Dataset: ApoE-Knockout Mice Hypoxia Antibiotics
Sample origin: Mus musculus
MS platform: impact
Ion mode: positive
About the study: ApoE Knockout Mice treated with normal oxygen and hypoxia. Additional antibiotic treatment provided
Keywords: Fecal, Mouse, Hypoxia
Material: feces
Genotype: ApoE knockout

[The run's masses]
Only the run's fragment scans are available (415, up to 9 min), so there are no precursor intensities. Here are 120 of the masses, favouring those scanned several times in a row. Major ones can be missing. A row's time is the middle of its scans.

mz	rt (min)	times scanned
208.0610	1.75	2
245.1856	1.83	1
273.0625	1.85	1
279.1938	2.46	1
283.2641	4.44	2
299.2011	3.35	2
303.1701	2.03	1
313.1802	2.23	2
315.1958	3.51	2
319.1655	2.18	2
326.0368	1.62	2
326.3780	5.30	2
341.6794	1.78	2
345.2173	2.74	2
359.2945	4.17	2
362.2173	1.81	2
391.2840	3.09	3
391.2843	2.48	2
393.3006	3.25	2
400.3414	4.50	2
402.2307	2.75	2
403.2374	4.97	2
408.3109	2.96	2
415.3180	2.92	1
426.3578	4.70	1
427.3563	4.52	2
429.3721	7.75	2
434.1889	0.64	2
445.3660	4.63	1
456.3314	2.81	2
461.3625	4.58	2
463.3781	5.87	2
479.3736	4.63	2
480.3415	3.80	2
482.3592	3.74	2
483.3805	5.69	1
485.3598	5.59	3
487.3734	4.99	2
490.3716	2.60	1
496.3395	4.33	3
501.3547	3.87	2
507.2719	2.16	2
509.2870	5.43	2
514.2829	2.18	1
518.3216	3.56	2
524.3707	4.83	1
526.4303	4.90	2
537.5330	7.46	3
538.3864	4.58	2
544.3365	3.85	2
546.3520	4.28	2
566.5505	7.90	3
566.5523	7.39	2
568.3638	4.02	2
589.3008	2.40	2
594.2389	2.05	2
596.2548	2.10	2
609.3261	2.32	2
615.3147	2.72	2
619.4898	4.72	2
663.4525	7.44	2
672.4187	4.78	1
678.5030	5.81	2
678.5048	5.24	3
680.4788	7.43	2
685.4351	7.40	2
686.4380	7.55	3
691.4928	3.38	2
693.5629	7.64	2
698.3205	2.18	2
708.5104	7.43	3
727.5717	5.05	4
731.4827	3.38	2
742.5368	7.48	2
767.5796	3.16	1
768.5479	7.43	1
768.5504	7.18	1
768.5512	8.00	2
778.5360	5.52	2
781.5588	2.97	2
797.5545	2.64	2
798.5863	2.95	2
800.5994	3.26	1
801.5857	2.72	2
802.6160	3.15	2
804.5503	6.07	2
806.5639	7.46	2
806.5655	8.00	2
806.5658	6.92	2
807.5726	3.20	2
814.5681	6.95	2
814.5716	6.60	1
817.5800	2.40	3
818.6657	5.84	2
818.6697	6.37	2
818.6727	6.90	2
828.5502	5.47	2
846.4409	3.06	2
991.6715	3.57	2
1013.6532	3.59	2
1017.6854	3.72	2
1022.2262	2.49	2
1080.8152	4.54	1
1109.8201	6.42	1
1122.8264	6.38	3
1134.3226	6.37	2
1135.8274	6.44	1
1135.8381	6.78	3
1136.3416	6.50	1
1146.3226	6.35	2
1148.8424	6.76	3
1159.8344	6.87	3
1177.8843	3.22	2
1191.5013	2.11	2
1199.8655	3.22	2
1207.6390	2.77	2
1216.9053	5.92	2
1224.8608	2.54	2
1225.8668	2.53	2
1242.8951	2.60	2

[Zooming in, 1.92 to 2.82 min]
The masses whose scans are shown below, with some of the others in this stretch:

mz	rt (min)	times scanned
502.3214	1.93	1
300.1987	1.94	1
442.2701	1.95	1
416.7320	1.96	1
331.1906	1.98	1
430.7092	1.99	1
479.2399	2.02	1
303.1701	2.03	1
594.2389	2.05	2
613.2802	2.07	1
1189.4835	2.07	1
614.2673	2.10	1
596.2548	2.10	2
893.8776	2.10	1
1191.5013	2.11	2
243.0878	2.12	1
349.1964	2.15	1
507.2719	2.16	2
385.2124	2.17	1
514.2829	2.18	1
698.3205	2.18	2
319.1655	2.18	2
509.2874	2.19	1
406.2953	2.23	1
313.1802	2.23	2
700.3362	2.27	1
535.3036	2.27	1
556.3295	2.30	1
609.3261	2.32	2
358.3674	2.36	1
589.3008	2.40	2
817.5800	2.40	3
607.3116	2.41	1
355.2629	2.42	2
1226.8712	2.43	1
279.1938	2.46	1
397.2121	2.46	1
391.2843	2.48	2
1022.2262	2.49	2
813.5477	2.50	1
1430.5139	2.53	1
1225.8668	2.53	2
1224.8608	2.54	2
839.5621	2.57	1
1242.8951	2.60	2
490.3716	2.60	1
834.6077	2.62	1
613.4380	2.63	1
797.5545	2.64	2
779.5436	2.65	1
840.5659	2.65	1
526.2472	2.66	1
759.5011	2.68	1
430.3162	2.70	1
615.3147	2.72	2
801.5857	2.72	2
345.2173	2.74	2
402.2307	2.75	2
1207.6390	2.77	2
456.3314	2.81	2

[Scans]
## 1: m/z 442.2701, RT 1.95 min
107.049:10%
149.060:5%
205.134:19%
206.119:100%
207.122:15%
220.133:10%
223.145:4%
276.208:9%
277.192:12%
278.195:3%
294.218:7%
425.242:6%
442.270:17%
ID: C25H36N3O4+; most likely C25H35N3O4 as [M+H]+. No structure assigned. Likely class: Phenols.
Chance of each structure for C25H35N3O4 [M+H]+: NCCCCN(CCCNC(=O)CCc1ccc(O)cc1)C(=O)CCc1ccc(O)cc1 (in silico) 0.11; O=C(CCc1ccc(O)cc1)NCCCCNCCCNC(=O)CCc1ccc(O)cc1 (in silico) 0.05; none of these 0.84
Assigned peaks: 442.270: C25H36N3O4+ precursor; 425.242: C25H33N2O4+ loss of NH3; 294.218: C16H28N3O2+; 277.192: C16H25N2O2+; 276.208: C16H26N3O+; 223.145: C12H19N2O2+; 220.133: C13H18NO2+; 206.119: C12H16NO2+; 205.134: C12H17N2O+; 149.060: C9H9O2+; 107.049: C7H7O+

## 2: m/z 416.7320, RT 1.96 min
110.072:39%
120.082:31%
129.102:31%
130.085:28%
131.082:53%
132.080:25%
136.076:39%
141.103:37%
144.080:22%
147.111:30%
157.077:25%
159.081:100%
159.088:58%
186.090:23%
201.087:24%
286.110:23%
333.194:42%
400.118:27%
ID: Small ions: 141.103 C7H13N2O+, 120.082 C8H10N+. No confident formula. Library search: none.

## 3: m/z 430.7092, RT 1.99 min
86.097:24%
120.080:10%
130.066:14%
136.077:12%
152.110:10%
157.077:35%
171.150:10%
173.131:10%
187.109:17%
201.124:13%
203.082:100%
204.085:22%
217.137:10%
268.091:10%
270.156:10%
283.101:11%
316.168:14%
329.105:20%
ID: Small ions: 136.077 C8H10NO+, 130.066 C9H8N+, 86.097 C5H12N+. No confident formula. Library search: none.

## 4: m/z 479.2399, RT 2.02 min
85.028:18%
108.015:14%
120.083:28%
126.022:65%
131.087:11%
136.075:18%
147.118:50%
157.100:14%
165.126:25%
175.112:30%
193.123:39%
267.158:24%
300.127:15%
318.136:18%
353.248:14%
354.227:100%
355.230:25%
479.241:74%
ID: Small ions: 147.118 C11H15+. No confident formula. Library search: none.

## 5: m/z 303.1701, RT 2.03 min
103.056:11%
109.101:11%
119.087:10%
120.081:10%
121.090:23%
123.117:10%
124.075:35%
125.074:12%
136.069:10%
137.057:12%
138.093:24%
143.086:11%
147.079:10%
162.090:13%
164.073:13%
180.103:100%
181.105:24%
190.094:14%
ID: Ion formula probably C17H23N2O3+.
Assigned peaks: 180.103: C10H14NO2+; 143.086: C11H11+; 138.093: C8H12NO+; 124.075: C7H10NO+; 123.117: C9H15+; 121.090: C8H11N+•; 120.081: C8H10N+; 119.087: C9H11+; 109.101: C8H13+; 103.056: C8H7+

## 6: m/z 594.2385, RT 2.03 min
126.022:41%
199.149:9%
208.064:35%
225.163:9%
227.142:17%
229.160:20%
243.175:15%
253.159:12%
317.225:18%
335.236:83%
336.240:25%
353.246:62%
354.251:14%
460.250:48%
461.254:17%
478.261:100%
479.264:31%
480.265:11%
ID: C26H44NO10S2+; most likely C26H43NO10S2 as [M+H]+. No structure assigned. Likely class: Steroids and steroid derivatives.
Chance of each structure for C26H43NO10S2 [M+H]+: CC(CCC(=O)NCCS(=O)(=O)O)C1CCC2C3C(=O)CC4CC(OS(=O)(=O)O)CCC4(C)C3CC(O)C12C (in silico) 0.04; CC(CCC(=O)NCCS(=O)(=O)O)C1CCC2C3C(OS(=O)(=O)O)CC4CC(=O)CCC4(C)C3CC(O)C12C (in silico) 0.03; CC(CCC(=O)NCCS(=O)(=O)O)C1CCC2C3C(O)CC4CC(=O)CCC4(C)C3CC(OS(=O)(=O)O)C12C (in silico) 0.03; none of these 0.90
Assigned peaks: 460.250: C23H40O7S+•; 353.246: C24H33O2+; 335.236: C24H31O+; 317.225: C24H29+; 253.159: C18H21O+; 243.175: C17H23O+; 229.160: C16H21O+; 227.142: C16H19O+; 225.163: C17H21+; 208.064: C7H14NO4S+; 199.149: C15H19+; 126.022: C2H8NO3S+

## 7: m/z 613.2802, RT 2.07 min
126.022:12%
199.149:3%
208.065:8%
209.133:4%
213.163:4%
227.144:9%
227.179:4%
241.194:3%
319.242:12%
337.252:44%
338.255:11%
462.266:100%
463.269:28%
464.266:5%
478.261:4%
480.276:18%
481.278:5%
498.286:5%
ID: Tentatively 3-Sulfocholyltaurine, CC(CCC(=O)NCCS(=O)(=O)O)C1CCC2C3C(O)CC4CC(OS(=O)(=O)O)CCC4(C)C3CC(O)C12C or a related isomer (C26H45NO10S2, [M+NH4]+). Likely class: Steroids and steroid derivatives.
Chance of each structure for C26H45NO10S2 [M+NH4]+: 3-Sulfocholyltaurine, CC(CCC(=O)NCCS(=O)(=O)O)C1CCC2C3C(O)CC4CC(OS(=O)(=O)O)CCC4(C)C3CC(O)C12C 0.28; CC(CCC(=O)NCCS(=O)(=O)O)C1CCC2C3C(OS(=O)(=O)O)CC4CC(O)CCC4(C)C3CC(O)C12C 0.14; CC(CCC(=O)NCCS(=O)(=O)O)C1CCC2C3C(O)CC4CC(O)CCC4(C)C3CC(OS(=O)(=O)O)C12C (in silico) 0.03; none of these 0.55
Assigned peaks: 227.179: C17H23+; 227.144: C16H19O+; 208.065: C7H14NO4S+; 126.022: C2H8NO3S+

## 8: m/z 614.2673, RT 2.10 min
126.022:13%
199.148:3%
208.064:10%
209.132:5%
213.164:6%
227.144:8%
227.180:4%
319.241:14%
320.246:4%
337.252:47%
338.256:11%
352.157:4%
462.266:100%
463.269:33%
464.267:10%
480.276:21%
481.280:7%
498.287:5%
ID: Ion formula probably C26H48NO11S2+. Another ion of the same compound would help confirm this.
Assigned peaks: 337.252: C24H33O+; 319.241: C24H31+; 227.180: C17H23+; 227.144: C16H19O+; 213.164: C16H21+; 209.132: C16H17+; 208.064: C7H14NO4S+; 126.022: C2H8NO3S+

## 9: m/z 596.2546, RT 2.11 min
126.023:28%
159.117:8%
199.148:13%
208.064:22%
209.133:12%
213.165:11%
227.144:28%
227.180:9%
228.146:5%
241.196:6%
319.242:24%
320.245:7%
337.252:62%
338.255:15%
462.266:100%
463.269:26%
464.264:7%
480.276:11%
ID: Elutes with scan 7, and together they fit one molecule, C26H45NO10S2, as [M+NH4]+ there and [M+H]+ here. Tentatively 3-Sulfocholyltaurine, CC(CCC(=O)NCCS(=O)(=O)O)C1CCC2C3C(O)CC4CC(OS(=O)(=O)O)CCC4(C)C3CC(O)C12C or a related isomer (C26H45NO10S2, [M+H]+). Likely class: Steroids and steroid derivatives.
Chance of each structure for C26H45NO10S2 [M+H]+: 3-Sulfocholyltaurine, CC(CCC(=O)NCCS(=O)(=O)O)C1CCC2C3C(O)CC4CC(OS(=O)(=O)O)CCC4(C)C3CC(O)C12C 0.40; CC(CCC(=O)NCCS(=O)(=O)O)C1CCC2C3C(OS(=O)(=O)O)CC4CC(O)CCC4(C)C3CC(O)C12C 0.13; CC(CCC(=O)NCCS(=O)(=O)O)C1CCC2C3C(OS(=O)(=O)O)C(O)C4CC(O)CCC4(C)C3CCC12C 0.06; none of these 0.41
Assigned peaks: 464.264: C25H38NO7+; 337.252: C24H33O+; 319.242: C24H31+; 241.196: C18H25+; 227.180: C17H23+; 227.144: C16H19O+; 213.165: C16H21+; 209.133: C16H17+; 208.064: C7H14NO4S+; 199.148: C15H19+; 159.117: C12H15+; 126.023: C2H8NO3S+

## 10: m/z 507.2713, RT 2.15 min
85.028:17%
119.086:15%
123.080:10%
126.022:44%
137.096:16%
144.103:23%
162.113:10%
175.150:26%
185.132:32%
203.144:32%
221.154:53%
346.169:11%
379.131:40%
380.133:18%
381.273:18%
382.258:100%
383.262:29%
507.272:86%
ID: Ion formula probably C23H43N2O8S+.
Chance of each structure for C23H42N2O8S [M+H]+: C[N+](C)(C)CC(CC(=O)[O-])OC(=O)CCCCCCCC=CCCCC(=O)NCCS(=O)(=O)O (in silico) 0.18; none of these 0.82
Assigned peaks: 507.272: C23H43N2O8S+ precursor; 382.258: C21H36NO5+; 379.131: C15H25NO8S+•; 346.169: C16H28NO5S+; 221.154: C14H21O2+; 203.144: C14H19O+; 185.132: C14H17+; 175.150: C13H19+; 162.113: C7H16NO3+; 144.103: C7H14NO2+; 137.096: C9H13O+; 126.022: C2H8NO3S+; 123.080: C8H11O+; 119.086: C9H11+; 85.028: C4H5O2+

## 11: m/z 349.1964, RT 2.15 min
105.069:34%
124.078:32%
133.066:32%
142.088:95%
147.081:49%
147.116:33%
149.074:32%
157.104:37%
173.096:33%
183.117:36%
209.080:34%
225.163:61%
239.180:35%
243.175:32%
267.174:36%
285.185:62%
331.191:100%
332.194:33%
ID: Ion formula probably C21H27F2O2+.
Chance of each structure for C21H26F2O2 [M+H]+: Cc1ccc(C23CC4CC(CC(COC(=O)C(C)(F)F)(C4)C2)C3)cc1 0.44; none of these 0.56
Assigned peaks: 285.185: C19H25O2+ loss of C2H2F2; 267.174: C19H23O+ loss of C2H4F2O; 225.163: C17H21+; 183.117: C14H15+; 173.096: C12H13O+; 157.104: C9H14FO+; 105.069: C8H9+

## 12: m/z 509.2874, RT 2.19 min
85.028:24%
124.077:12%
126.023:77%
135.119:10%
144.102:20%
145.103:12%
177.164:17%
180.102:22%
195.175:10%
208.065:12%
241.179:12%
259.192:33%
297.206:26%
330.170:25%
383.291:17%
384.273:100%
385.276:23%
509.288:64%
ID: C23H45N2O8S+; most likely C23H44N2O8S as [M+H]+. No structure assigned.
Chance of each structure for C23H44N2O8S [M+H]+: C[N+](C)(C)CC(CC(=O)[O-])OC(=O)CCCCCCCCCCCCC(=O)NCCS(=O)(=O)O (in silico) 0.22; none of these 0.78
Assigned peaks: 509.288: C23H45N2O8S+ precursor; 384.273: C21H38NO5+; 383.291: C21H39N2O4+; 330.170: C16H26O7+•; 297.206: C17H29O4+; 259.192: C14H27O4+; 241.179: C14H25O3+; 208.065: C7H14NO4S+; 195.175: C13H23O+; 180.102: C10H14NO2+; 177.164: C13H21+; 145.103: C11H13+; 144.102: C7H14NO2+; 126.023: C2H8NO3S+; 124.077: C7H10NO+; 85.028: C4H5O2+

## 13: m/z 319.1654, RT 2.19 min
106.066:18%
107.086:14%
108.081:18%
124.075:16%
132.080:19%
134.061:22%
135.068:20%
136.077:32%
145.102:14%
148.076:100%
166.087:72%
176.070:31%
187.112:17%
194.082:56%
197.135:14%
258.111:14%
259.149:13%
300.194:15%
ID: C17H23N2O4+; most likely C17H22N2O4 as [M+H]+. No structure assigned. A better scan would help confirm this.
Assigned peaks: 258.111: C15H16NO3+ loss of C2H7NO; 194.082: C10H12NO3+; 187.112: C13H15O+; 176.070: C10H10NO2+; 166.087: C9H12NO2+; 148.076: C9H10NO+; 145.102: C11H13+; 136.077: C8H10NO+; 135.068: C8H9NO+•; 134.061: C8H8NO+; 124.075: C7H10NO+; 108.081: C7H10N+; 107.086: C8H11+; 106.066: C7H8N+

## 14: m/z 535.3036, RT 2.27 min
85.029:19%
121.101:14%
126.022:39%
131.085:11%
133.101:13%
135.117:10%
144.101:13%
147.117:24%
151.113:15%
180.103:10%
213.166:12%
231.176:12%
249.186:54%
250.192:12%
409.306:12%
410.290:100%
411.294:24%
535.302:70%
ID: C25H47N2O8S+; most likely C25H46N2O8S as [M+H]+. No structure assigned.
Chance of each structure for C25H46N2O8S [M+H]+: C[N+](C)(C)CC(CC(=O)[O-])OC(=O)CCCCCCCC=CCCCCCC(=O)NCCS(=O)(=O)O (in silico) 0.22; none of these 0.78
Assigned peaks: 535.302: C25H47N2O8S+ precursor; 410.290: C23H40NO5+; 409.306: C23H41N2O4+; 249.186: C16H25O2+; 231.176: C16H23O+; 213.166: C16H21+; 180.103: C10H14NO2+; 151.113: C10H15O+; 147.117: C11H15+; 135.117: C10H15+; 133.101: C10H13+; 131.085: C10H11+; 126.022: C2H8NO3S+; 121.101: C9H13+; 85.029: C4H5O2+

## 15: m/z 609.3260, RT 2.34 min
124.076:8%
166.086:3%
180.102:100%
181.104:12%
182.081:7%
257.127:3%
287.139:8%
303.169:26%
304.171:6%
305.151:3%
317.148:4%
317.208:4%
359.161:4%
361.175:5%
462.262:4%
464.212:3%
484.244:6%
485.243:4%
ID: C33H45N4O7+; most likely C33H44N4O7 as [M+H]+. No structure assigned. Likely class: Tetrapyrroles and derivatives.
Assigned peaks: 484.244: C26H34N3O6+; 287.139: C16H19N2O3+; 182.081: C9H12NO3+; 180.102: C10H14NO2+; 124.076: C7H10NO+

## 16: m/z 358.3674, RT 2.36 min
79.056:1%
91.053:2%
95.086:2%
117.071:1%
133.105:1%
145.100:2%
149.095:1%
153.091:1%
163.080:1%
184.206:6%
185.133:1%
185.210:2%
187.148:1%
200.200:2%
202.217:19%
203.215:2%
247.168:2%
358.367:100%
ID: Ion formula probably C22H48NO2+.
Assigned peaks: 358.367: C22H48NO2+ precursor; 202.217: C12H28NO+; 200.200: C12H26NO+; 184.206: C12H26N+; 95.086: C7H11+

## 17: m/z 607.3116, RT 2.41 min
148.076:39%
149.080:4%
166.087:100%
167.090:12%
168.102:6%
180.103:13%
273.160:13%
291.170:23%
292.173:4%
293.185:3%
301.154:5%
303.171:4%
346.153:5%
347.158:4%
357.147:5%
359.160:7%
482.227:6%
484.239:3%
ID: C33H43N4O7+; most likely C33H42N4O7 as [M+H]+. No structure assigned. Likely class: Tetrapyrroles and derivatives.
Assigned peaks: 482.227: C26H32N3O6+; 359.160: C19H23N2O5+; 357.147: C19H21N2O5+; 347.158: C13H23N4O7+; 303.171: C17H23N2O3+; 301.154: C17H21N2O3+; 291.170: C16H23N2O3+; 273.160: C16H21N2O2+; 180.103: C10H14NO2+; 168.102: C9H14NO2+; 166.087: C9H12NO2+; 148.076: C9H10NO+

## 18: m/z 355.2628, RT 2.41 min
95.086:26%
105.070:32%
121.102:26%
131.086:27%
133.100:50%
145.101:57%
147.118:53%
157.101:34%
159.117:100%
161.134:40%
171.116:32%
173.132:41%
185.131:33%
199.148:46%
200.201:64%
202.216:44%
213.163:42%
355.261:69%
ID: Small ions: 159.117 C12H15+, 157.101 C12H13+, 147.118 C11H15+, 145.101 C11H13+, 131.086 C10H11+, 121.102 C9H13+, 105.070 C8H9+, 95.086 C7H11+. No confident formula. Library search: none.

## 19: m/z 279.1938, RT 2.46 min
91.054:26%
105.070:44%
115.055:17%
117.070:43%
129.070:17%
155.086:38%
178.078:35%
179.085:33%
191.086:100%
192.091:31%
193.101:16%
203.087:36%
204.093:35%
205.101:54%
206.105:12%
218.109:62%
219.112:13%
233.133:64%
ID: Small ions: 117.070 C9H9+, 105.070 C8H9+, 91.054 C7H7+. No confident formula. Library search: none.

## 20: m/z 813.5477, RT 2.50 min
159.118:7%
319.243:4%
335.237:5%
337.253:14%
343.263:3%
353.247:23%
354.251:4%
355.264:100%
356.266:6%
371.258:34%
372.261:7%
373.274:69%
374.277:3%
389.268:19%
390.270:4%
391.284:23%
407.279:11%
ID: Ion formula probably C48H77O10+. A better scan would help confirm this.
Chance of each structure for C24H38O5 [2M+H]+: CC(CCC(=O)O)C1CCC2C3C(O)C(=O)C4CC(O)CCC4(C)C3CCC12C 0.10; none of these 0.90
Assigned peaks: 407.279: C24H39O5+; 391.284: C24H39O4+; 389.268: C24H37O4+; 373.274: C24H37O3+; 371.258: C24H35O3+; 355.264: C24H35O2+; 353.247: C24H33O2+; 337.253: C24H33O+; 335.237: C24H31O+; 159.118: C12H15+

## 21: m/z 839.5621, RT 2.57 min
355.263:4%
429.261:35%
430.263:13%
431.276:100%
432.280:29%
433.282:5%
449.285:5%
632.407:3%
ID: Ion formula C48H80NaO10+; adduct and structure open.

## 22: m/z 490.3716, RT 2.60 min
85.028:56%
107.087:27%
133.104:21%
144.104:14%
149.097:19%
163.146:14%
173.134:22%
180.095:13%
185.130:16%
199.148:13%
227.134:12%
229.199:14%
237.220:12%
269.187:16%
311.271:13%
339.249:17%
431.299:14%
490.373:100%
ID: Ion formula probably C26H52NO7+. A better scan would help confirm this.

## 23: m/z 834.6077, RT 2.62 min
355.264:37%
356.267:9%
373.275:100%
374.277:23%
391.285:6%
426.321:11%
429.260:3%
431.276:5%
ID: Ion formula C48H84NO10+; adduct and structure open. Likely class: Steroids and steroid derivatives.
Assigned peaks: 431.276: C33H35+; 426.321: C24H44NO5+; 391.285: C24H39O4+; 373.275: C24H37O3+; 355.264: C24H35O2+

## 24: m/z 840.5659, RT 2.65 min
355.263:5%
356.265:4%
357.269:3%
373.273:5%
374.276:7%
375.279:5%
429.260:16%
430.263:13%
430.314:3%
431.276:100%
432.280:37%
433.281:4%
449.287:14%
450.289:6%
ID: Ion formula probably C48H80NaO10+. The selected precursor is its M+1 isotope peak.

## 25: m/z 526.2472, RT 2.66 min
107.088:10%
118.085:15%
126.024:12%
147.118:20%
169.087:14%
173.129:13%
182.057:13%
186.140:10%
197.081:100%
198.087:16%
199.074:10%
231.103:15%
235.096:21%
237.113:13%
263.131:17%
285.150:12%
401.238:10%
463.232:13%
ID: No confident formula. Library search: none.

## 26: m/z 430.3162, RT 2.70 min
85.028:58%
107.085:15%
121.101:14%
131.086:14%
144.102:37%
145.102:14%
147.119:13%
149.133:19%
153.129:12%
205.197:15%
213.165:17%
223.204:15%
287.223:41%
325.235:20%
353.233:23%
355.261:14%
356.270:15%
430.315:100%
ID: Level 3: CAR 16:1;O2 | C23H43NO6 | [M+H]+.
Assigned peaks: 430.315: C23H44NO6+ precursor; 353.233: C20H33O5+; 287.223: C16H31O4+; 213.165: C16H21+; 153.129: C10H17O+; 149.133: C11H17+; 144.102: C7H14NO2+; 131.086: C10H11+; 121.101: C9H13+; 107.085: C8H11+; 85.028: C4H5O2+

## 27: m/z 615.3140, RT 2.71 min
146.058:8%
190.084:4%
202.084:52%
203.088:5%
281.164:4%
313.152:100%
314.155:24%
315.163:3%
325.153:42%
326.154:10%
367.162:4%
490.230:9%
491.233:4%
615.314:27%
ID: Likely Urobilinogen, CCC1=C(C)C(Cc2[nH]c(Cc3[nH]c(CC4NC(=O)C(C)=C4CC)c(C)c3CCC(=O)O)c(CCC(=O)O)c2C)NC1=O (C33H44N4O6, [M+Na]+). Likely class: Tetrapyrroles and derivatives.
Chance of each structure for C33H44N4O6 [M+Na]+: Urobilinogen, CCC1=C(C)C(Cc2[nH]c(Cc3[nH]c(CC4NC(=O)C(C)=C4CC)c(C)c3CCC(=O)O)c(CCC(=O)O)c2C)NC1=O 0.71; CCC1=C(C)C(Cc2[nH]c(Cc3[nH]c(CC4NC(=O)C(CC)=C4C)c(C)c3CCC(=O)O)c(CCC(=O)O)c2C)NC1=O 0.08; none of these 0.21
Assigned peaks: 615.314: C33H44N4NaO6+ precursor; 490.230: C26H33N3NaO5+; 202.084: C10H13NNaO2+; 190.084: C9H13NNaO2+; 146.058: C7H9NNaO+

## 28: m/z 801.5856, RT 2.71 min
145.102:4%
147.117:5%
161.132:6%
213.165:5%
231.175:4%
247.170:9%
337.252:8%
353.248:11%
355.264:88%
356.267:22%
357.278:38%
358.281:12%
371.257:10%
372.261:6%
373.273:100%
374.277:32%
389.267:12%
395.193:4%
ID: Ion formula probably C48H81O9+. A better scan would help confirm this.
Assigned peaks: 373.273: C24H37O3+; 371.257: C24H35O3+; 357.278: C24H37O2+; 355.264: C24H35O2+; 353.248: C24H33O2+; 337.252: C24H33O+; 247.170: C16H23O2+; 231.175: C16H23O+; 213.165: C16H21+; 161.132: C12H17+; 147.117: C11H15+; 145.102: C11H13+

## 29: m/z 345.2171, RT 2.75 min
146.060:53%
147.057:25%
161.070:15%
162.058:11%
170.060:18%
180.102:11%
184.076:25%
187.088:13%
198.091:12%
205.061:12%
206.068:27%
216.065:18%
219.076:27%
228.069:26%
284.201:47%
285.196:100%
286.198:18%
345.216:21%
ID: C20H29N2O3+; most likely C20H28N2O3 as [M+H]+. No structure assigned.
Assigned peaks: 345.216: C20H29N2O3+ precursor; 285.196: C18H25N2O+ loss of C2H4O2; 284.201: C19H26NO+ loss of CH3NO2; 219.076: C11H11N2O3+; 216.065: C12H10NO3+; 206.068: C10H10N2O3+•; 205.061: C10H9N2O3+; 198.091: C13H12NO+; 187.088: C11H11N2O+; 184.076: C12H10NO+; 180.102: C10H14NO2+; 170.060: C11H8NO+; 146.060: C9H8NO+

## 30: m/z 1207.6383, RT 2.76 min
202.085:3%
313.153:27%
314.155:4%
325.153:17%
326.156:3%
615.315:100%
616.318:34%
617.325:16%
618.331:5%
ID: Appears at about the same time as scan 27, and the two masses fit one molecule, C33H44N4O6, as [M+Na]+ there and [2M+Na]+ here. So this ion is probably C66H88N8NaO12+.

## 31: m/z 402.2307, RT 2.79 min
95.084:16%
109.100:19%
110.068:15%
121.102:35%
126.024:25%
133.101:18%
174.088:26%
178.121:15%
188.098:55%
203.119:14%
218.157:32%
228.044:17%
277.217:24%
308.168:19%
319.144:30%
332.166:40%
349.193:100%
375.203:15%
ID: Tentatively the lipid FA 18:3;O amide of taurine (C20H35NO5S, [M+H]+). A better scan would help confirm this.
Assigned peaks: 308.168: C17H26NO2S+; 277.217: C18H29O2+; 218.157: C11H24NOS+; 133.101: C10H13+; 121.102: C9H13+; 109.100: C8H13+

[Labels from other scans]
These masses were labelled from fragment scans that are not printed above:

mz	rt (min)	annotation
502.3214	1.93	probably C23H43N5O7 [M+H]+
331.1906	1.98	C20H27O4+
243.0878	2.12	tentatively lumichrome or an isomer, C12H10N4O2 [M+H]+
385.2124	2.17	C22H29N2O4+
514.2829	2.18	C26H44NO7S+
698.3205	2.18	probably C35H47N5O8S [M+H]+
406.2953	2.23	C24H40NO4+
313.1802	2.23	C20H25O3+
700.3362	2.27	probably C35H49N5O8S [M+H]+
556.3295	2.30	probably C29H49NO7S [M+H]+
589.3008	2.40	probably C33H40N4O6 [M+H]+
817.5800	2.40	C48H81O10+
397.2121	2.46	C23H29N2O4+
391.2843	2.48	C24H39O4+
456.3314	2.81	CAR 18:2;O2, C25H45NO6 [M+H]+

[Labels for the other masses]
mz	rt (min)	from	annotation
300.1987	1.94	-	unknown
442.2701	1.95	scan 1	probably C25H35N3O4 [M+H]+
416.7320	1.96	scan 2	unknown
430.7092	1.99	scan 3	unknown
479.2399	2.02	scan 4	unknown
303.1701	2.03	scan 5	tentatively C17H23N2O3+
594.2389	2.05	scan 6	probably C26H43NO10S2 [M+H]+
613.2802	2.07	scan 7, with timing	probably [M+NH4]+ of the molecule that gives 596.2548 (tentatively 3-Sulfocholyltaurine or an isomer)
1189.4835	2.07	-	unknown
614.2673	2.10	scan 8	tentatively C26H48NO11S2+
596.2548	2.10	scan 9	tentatively 3-Sulfocholyltaurine or an isomer, C26H45NO10S2 [M+H]+
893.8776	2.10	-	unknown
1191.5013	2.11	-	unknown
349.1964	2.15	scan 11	tentatively C21H27F2O2+
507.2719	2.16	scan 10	tentatively C23H43N2O8S+
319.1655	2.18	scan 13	probably C17H22N2O4 [M+H]+
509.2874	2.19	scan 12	probably C23H44N2O8S [M+H]+
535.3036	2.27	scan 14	probably C25H46N2O8S [M+H]+
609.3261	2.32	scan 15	probably C33H44N4O7 [M+H]+
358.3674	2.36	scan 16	tentatively C22H48NO2+
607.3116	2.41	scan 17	probably C33H42N4O7 [M+H]+
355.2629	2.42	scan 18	unknown
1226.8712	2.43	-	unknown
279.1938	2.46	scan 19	unknown
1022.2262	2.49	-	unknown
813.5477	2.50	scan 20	tentatively C48H77O10+
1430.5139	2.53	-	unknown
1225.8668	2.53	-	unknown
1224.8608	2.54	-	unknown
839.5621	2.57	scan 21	C48H80NaO10+
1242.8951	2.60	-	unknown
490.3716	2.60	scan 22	tentatively C26H52NO7+
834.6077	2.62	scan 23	C48H84NO10+
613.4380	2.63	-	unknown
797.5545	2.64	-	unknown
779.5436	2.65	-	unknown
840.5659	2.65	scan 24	perhaps an isotope peak of C48H80NaO10+
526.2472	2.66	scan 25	unknown
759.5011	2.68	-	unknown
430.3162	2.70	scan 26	CAR 16:1;O2, C23H43NO6 [M+H]+
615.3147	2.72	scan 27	likely Urobilinogen, C33H44N4O6 [M+Na]+
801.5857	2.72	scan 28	tentatively C48H81O9+
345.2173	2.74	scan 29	probably C20H28N2O3 [M+H]+
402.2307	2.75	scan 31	tentatively FA 18:3;O amide of taurine, C20H35NO5S [M+H]+
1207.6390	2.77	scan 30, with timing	probably [2M+Na]+ of the molecule that gives 615.3147 (likely Urobilinogen)

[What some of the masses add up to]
- At 2.10 min, 2 masses probably come from one molecule, tentatively 3-Sulfocholyltaurine or an isomer (C26H45NO10S2): 596.2548 [M+H]+ and 613.2802 [M+NH4]+.
- At 2.72 min, 2 masses probably come from one molecule, likely Urobilinogen (C33H44N4O6): 615.3147 [M+Na]+ and 1207.6390 [2M+Na]+.